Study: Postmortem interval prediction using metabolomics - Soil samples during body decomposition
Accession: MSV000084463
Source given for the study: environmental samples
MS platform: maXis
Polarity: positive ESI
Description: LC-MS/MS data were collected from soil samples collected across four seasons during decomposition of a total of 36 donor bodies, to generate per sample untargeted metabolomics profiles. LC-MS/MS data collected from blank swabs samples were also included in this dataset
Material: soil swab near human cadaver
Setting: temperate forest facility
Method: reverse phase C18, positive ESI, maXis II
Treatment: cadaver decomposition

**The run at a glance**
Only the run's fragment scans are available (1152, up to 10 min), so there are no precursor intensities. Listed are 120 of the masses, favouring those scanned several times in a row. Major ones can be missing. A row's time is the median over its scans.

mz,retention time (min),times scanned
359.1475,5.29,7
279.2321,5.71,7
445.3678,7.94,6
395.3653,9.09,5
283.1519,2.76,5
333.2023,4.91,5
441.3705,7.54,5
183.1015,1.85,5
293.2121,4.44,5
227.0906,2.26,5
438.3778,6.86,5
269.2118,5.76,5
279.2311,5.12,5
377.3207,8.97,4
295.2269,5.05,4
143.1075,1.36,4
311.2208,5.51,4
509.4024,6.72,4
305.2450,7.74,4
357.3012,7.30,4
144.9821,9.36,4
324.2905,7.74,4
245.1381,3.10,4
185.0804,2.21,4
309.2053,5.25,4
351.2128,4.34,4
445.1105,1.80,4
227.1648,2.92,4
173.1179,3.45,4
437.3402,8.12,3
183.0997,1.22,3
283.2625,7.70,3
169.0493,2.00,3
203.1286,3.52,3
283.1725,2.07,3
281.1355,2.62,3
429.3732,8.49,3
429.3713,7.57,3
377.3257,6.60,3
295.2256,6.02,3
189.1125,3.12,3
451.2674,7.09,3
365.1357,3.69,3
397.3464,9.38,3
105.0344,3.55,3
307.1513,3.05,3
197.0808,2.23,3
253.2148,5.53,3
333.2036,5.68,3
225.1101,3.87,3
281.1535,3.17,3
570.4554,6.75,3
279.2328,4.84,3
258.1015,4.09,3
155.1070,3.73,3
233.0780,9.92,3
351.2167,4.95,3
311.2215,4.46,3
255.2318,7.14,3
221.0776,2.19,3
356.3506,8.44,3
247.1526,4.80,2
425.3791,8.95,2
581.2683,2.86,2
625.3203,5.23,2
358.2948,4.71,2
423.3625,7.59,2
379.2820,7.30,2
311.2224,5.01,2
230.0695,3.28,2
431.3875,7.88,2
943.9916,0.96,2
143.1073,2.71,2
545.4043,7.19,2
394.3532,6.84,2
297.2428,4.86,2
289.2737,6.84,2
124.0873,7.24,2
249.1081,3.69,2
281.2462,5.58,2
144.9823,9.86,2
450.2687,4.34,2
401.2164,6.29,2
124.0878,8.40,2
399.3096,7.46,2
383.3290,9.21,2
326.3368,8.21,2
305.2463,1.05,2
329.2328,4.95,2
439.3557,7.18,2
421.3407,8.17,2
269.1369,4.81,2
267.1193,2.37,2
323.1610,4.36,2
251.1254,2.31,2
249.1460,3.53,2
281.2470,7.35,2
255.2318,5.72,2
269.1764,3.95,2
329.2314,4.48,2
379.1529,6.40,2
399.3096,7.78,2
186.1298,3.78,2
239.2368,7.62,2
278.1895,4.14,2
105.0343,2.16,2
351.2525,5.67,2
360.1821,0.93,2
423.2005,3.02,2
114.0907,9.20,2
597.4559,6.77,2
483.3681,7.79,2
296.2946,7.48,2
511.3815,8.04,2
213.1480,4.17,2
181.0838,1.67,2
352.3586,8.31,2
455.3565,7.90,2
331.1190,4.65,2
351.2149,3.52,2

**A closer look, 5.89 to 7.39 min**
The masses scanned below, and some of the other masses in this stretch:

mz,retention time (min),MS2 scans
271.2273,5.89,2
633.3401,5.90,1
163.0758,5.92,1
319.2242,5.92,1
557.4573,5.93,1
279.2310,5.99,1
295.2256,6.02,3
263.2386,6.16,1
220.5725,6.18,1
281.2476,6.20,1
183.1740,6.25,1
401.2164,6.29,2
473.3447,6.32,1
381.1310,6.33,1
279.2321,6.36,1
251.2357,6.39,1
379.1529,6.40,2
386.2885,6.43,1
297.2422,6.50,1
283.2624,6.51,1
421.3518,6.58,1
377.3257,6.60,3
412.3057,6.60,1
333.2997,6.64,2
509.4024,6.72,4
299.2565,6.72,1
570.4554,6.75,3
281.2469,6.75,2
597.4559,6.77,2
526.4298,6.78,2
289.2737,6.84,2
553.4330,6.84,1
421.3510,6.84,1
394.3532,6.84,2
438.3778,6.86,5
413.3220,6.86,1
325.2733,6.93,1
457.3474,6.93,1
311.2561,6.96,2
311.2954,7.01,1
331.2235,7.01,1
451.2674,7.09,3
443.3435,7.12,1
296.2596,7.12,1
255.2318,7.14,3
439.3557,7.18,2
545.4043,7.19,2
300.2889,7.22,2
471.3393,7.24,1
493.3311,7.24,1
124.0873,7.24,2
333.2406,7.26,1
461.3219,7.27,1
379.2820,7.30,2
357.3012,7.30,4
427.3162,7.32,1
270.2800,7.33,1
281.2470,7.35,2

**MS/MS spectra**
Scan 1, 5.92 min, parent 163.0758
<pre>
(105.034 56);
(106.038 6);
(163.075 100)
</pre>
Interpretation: Composition C10H11O2+; not identified further. Possibly formed in the source. Confidence 1.00.
Peak assignments:
163.075 = precursor
105.034 = C7H5O+

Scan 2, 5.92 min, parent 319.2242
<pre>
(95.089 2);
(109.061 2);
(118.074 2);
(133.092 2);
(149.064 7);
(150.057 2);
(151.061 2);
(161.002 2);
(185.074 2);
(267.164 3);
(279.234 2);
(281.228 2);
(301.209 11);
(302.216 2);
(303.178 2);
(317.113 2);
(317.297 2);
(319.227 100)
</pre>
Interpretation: Best ion formula, uncertain: C18H32NaO3+. Another ion of the same compound would help confirm this.

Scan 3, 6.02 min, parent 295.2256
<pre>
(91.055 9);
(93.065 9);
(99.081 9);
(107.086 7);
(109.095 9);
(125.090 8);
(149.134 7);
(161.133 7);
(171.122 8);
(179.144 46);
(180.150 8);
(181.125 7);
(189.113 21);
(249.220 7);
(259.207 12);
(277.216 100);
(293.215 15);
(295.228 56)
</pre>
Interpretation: Likely formula C18H30O3 ([M+H]+, ion C18H31O3+). Confidence 0.90. Likely class: Fatty Acyls.
Peak assignments:
295.228 = precursor
277.216 = C18H29O2+
259.207 = C18H27O+
249.220 = C17H29O+
179.144 = C12H19O+
161.133 = C12H17+
149.134 = C11H17+
107.086 = C8H11+
99.081 = C6H11O+
91.055 = C7H7+

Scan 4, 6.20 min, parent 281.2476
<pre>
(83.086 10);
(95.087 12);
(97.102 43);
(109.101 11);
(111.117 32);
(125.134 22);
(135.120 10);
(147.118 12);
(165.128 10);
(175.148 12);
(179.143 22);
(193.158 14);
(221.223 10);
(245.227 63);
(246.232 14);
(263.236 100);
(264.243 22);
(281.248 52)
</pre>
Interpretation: Likely formula C18H32O2 ([M+H]+, ion C18H33O2+). Confidence 0.83. Likely class: Fatty Acyls.
Peak assignments:
281.248 = precursor
263.236 = C18H31O+
245.227 = C18H29+
193.158 = C13H21O+
179.143 = C12H19O+
165.128 = C11H17O+
147.118 = C11H15+
125.134 = C9H17+
111.117 = C8H15+
109.101 = C8H13+
97.102 = C7H13+
95.087 = C7H11+
83.086 = C6H11+

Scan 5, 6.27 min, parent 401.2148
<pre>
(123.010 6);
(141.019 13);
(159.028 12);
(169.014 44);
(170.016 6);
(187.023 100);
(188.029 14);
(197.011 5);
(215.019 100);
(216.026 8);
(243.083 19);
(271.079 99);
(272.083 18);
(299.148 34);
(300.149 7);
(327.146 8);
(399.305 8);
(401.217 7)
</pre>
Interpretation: Likely formula C20H32O8 ([M+H]+, ion C20H33O8+). Confidence 0.98. Likely class: Carboxylic acids and derivatives.
Peak assignments:
401.217 = precursor
327.146 = C16H23O7+
299.148 = C15H23O6+
271.079 = C12H15O7+
215.019 = C8H7O7+
187.023 = C7H7O6+
169.014 = C7H5O5+
159.028 = C6H7O5+
141.019 = C6H5O4+

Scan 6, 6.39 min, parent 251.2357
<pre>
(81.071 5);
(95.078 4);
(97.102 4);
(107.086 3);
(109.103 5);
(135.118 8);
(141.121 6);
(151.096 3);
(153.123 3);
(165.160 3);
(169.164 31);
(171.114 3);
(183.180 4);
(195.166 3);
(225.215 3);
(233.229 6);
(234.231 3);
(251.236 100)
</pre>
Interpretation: Best ion formula, uncertain: C17H31O+.

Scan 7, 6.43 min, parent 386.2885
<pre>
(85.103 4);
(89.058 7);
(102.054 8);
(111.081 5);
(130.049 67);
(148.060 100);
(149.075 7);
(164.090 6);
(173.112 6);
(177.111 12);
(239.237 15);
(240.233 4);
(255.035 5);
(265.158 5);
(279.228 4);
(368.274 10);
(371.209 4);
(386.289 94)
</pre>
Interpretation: Likely formula C21H39NO5 ([M+H]+, ion C21H40NO5+). Confidence 0.99. Likely class: Carboxylic acids and derivatives.
Chance of each structure for C21H39NO5 [M+H]+:
N-Palmitoyl glutamic acid, CCCCCCCCCCCCCCCC(=O)NC(CCC(=O)O)C(=O)O 15%
4-amino-5-hexadecanoyloxy-5-oxopentanoic acid, CCCCCCCCCCCCCCCC(=O)OC(=O)C(N)CCC(=O)O 3%
none of these 82%
Peak assignments:
386.289 = precursor
239.237 = C16H31O+
164.090 = C6H14NO4+
148.060 = C5H10NO4+
130.049 = C5H8NO3+
111.081 = C7H11O+
102.054 = C4H8NO2+
85.103 = C6H13+

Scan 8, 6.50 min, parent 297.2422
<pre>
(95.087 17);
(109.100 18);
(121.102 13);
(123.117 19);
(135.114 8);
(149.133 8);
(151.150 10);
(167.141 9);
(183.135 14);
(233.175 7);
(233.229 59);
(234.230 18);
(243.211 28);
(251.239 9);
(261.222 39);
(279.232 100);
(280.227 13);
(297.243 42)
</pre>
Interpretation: Composition C18H33O3+; not identified further. Confidence 1.00.
Peak assignments:
297.243 = precursor
279.232 = C18H31O2+
261.222 = C18H29O+
251.239 = C17H31O+
243.211 = C18H27+
233.229 = C17H29+
167.141 = C11H19O+
151.150 = C11H19+
149.133 = C11H17+
123.117 = C9H15+
121.102 = C9H13+
109.100 = C8H13+
95.087 = C7H11+

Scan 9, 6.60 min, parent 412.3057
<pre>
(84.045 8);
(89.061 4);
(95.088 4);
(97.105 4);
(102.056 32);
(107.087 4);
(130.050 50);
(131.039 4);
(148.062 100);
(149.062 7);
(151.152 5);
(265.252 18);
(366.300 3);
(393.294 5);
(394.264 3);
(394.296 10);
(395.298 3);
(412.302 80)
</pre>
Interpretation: Tentatively the lipid FA 18:1 amide of glutamic acid (C23H41NO5, [M+H]+). Confidence 0.52.
Peak assignments:
412.302 = precursor
394.296 = C23H40NO4+
265.252 = C18H33O+
148.062 = C5H10NO4+
130.050 = C5H8NO3+
107.087 = C8H11+
102.056 = C4H8NO2+
84.045 = C4H6NO+

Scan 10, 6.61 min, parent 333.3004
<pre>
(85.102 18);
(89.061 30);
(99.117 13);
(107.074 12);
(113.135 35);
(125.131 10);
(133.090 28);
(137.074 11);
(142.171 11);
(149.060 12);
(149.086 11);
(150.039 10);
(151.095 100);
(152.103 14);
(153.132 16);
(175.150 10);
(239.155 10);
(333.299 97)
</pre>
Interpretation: Likely formula C19H40O4 ([M+H]+, ion C19H41O4+). This scan alone may not settle the call. Confidence 0.77.
Chance of each structure for C19H40O4 [M+H]+:
2-[2-(2-tridecoxyethoxy)ethoxy]ethanol, CCCCCCCCCCCCCOCCOCCOCCO 27%
1-[2-[2-(2-hexoxyethoxy)ethoxy]ethoxy]heptane, CCCCCCCOCCOCCOCCOCCCCCC 3%
none of these 70%
Peak assignments:
333.299 = precursor
151.095 = C6H15O4+
125.131 = C9H17+
99.117 = C7H15+
85.102 = C6H13+

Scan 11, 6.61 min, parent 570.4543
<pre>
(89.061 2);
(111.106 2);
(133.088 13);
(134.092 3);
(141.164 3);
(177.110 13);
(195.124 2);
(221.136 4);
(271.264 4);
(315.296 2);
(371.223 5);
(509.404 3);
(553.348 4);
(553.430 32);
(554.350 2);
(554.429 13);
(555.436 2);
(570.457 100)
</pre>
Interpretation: Composition C29H64NO9+; not identified further. Confidence 0.97. Likely class: Organooxygen compounds.
Peak assignments:
570.457 = precursor
554.429 = C28H60NO9+
553.430 = C29H61O9+
509.404 = C27H57O8+
371.223 = C16H35O9+
271.264 = C17H35O2+
221.136 = C10H21O5+
195.124 = C8H19O5+
177.110 = C8H17O4+
141.164 = C10H21+
89.061 = C4H9O2+

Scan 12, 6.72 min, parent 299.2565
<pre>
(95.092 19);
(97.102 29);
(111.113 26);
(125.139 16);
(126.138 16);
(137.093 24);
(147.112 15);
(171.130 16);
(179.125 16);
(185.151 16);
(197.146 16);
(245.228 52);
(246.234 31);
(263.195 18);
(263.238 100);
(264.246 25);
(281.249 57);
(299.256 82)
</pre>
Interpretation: Composition C18H35O3+; not identified further. Confidence 0.95.
Peak assignments:
299.256 = precursor
281.249 = C18H33O2+
263.238 = C18H31O+
245.228 = C18H29+
97.102 = C7H13+

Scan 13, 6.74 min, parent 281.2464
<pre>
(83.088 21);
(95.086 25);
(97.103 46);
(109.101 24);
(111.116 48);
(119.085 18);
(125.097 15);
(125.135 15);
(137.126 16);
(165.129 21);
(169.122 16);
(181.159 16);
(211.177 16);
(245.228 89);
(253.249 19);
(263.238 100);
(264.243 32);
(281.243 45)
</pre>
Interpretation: Composition C18H33O2+; not identified further. Confidence 1.00.
Peak assignments:
263.238 = C18H31O+
245.228 = C18H29+
181.159 = C12H21O+
169.122 = C10H17O2+
165.129 = C11H17O+
125.097 = C8H13O+
119.085 = C9H11+
111.116 = C8H15+
109.101 = C8H13+
97.103 = C7H13+
95.086 = C7H11+

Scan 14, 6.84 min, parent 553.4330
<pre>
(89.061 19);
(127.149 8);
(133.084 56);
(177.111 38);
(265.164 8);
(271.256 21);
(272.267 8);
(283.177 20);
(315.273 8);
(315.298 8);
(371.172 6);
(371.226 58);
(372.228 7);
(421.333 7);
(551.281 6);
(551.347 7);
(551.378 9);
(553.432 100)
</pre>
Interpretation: Best ion formula, uncertain: C29H61O9+. This scan alone may not settle the call. Confidence 0.65.
Peak assignments:
553.432 = precursor
421.333 = C26H45O4+
371.226 = C16H35O9+
283.177 = C12H27O7+
265.164 = C12H25O6+
177.111 = C8H17O4+
133.084 = C6H13O3+
127.149 = C9H19+
89.061 = C4H9O2+

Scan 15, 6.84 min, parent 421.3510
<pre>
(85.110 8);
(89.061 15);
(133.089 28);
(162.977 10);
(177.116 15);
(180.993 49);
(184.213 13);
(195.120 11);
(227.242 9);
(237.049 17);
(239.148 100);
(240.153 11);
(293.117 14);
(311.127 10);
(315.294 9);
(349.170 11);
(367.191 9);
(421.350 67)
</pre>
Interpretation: Best ion formula, uncertain: C23H49O6+. Some main peaks are unassigned, so the spectrum may be mixed.

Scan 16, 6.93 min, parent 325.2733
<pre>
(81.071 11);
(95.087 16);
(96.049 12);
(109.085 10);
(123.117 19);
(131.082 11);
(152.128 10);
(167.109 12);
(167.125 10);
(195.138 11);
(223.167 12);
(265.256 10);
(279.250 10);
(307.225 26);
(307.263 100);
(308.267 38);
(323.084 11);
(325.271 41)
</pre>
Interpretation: Best ion formula, uncertain: C20H37O3+. Confidence 0.81.
Chance of each structure for C20H36O3 [M+H]+:
CC(CCC1C(C)(O)CCC2C(C)(C)CCCC21C)CC(=O)O 43%
none of these 57%
Peak assignments:
325.271 = precursor
307.263 = C20H35O2+
223.167 = C14H23O2+
195.138 = C12H19O2+
123.117 = C9H15+
95.087 = C7H11+
81.071 = C6H9+

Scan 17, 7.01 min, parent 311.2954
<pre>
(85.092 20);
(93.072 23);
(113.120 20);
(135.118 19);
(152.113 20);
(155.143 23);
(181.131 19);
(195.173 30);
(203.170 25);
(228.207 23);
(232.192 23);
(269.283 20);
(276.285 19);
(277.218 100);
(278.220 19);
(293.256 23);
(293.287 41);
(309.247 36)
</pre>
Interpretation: Best ion formula, uncertain: C20H39O2+. This scan alone may not settle the call.

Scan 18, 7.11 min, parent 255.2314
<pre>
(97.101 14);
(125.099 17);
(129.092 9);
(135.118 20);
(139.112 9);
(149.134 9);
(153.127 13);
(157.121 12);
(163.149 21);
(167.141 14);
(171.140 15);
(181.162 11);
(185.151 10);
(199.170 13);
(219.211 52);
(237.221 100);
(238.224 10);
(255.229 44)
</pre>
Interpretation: Composition C16H31O2+; not identified further. Confidence 1.00.
Peak assignments:
255.229 = precursor
237.221 = C16H29O+
219.211 = C16H27+
199.170 = C12H23O2+
185.151 = C11H21O2+
157.121 = C9H17O2+
153.127 = C10H17O+
139.112 = C9H15O+
135.118 = C10H15+
129.092 = C7H13O2+
97.101 = C7H13+

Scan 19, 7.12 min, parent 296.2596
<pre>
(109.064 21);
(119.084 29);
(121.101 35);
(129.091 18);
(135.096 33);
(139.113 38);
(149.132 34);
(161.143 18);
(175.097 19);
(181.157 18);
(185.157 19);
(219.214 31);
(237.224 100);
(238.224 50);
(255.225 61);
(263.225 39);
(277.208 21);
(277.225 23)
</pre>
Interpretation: Best ion formula, uncertain: C18H34NO2+. This scan alone may not settle the call. Some main peaks are unassigned, so the spectrum may be mixed.

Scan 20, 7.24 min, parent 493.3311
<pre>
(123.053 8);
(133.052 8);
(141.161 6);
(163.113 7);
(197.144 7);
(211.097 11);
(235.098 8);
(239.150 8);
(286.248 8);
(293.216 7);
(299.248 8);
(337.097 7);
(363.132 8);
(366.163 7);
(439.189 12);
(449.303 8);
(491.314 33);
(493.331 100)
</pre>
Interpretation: Best ion formula, uncertain: C30H46NaO4+. Another ion of the same compound would help confirm this.

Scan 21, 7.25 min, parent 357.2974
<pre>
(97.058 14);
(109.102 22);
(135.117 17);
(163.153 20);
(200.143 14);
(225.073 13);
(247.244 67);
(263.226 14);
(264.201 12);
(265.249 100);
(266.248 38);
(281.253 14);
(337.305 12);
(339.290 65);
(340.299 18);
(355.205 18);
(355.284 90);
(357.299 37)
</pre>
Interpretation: Best ion formula, uncertain: C21H41O4+.

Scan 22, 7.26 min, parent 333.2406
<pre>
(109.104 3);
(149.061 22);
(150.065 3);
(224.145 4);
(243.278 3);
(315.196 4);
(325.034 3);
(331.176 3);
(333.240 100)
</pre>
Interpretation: Best ion formula, uncertain: C21H33O3+. This scan alone may not settle the call.

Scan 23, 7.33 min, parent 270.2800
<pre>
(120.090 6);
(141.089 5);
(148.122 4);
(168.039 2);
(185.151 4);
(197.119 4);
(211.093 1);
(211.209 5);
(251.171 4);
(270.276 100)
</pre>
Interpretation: Losses from the precursor: C3H9N to 211.209.

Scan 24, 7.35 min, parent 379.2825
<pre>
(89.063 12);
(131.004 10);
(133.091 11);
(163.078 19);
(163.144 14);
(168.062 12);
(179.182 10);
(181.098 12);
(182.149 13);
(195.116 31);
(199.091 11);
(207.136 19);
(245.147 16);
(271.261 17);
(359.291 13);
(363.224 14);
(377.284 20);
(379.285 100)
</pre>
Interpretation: Composition C21H40NaO4+; not identified further. Another ion of the same compound would help confirm this.

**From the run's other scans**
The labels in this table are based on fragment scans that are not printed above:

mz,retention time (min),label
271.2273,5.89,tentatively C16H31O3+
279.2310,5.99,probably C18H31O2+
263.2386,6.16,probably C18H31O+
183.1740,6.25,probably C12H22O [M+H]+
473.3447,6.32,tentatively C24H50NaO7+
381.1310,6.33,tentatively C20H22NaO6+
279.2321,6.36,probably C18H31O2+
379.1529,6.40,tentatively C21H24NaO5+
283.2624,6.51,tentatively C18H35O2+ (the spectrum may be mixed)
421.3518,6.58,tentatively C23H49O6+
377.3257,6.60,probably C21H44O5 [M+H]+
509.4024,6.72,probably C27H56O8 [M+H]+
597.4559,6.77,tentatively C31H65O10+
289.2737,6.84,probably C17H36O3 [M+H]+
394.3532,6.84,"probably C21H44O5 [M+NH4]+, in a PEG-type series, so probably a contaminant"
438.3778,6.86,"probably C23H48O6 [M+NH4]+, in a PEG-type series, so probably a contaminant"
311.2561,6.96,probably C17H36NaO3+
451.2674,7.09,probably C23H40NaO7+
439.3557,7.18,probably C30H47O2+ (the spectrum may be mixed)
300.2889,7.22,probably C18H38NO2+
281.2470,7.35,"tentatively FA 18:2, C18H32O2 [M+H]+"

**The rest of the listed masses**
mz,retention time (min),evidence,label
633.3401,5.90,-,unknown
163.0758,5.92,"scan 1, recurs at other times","C10H11O2+ (perhaps background, or a peak's tail)"
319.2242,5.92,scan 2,tentatively C18H32NaO3+
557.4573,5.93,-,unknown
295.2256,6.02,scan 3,probably C18H30O3 [M+H]+
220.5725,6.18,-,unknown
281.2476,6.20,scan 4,probably C18H32O2 [M+H]+
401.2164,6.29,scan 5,probably C20H32O8 [M+H]+
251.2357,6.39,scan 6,tentatively C17H31O+
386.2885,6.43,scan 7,probably C21H39NO5 [M+H]+
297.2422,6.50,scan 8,C18H33O3+
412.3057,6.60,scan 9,"tentatively FA 18:1 amide of glutamic acid, C23H41NO5 [M+H]+"
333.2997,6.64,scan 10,probably C19H40O4 [M+H]+
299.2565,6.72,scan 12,C18H35O3+
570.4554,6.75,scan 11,"C29H64NO9+, in a PEG-type series, so probably a contaminant"
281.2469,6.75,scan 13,C18H33O2+
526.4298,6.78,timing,probably [M+NH4]+ of the molecule that gives 509.4024 (C27H56O8)
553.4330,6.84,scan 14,tentatively C29H61O9+
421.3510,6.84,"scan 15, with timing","probably [M+H]+ of the molecule that gives 438.3778 (C23H48O6), in a PEG-type series, so probably a contaminant"
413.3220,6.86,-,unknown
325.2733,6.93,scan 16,tentatively C20H37O3+
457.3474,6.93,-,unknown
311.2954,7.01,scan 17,tentatively C20H39O2+
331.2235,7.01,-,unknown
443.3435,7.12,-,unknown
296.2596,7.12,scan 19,tentatively C18H34NO2+ (the spectrum may be mixed)
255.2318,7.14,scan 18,C16H31O2+
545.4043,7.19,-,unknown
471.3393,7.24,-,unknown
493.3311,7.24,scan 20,tentatively C30H46NaO4+
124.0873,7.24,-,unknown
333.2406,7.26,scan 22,tentatively C21H33O3+
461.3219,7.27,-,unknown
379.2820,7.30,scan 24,probably C21H40NaO4+
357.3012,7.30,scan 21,tentatively C21H41O4+
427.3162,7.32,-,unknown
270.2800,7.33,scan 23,unknown

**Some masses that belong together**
- At 6.72 min, 2 masses probably come from one molecule, C27H56O8: 509.4024 [M+H]+ and 526.4298 [M+NH4]+.
- At 6.86 min, 2 masses probably come from one molecule, C23H48O6, in a PEG-type series, so probably a contaminant: 438.3778 [M+NH4]+ and 421.3510 [M+H]+.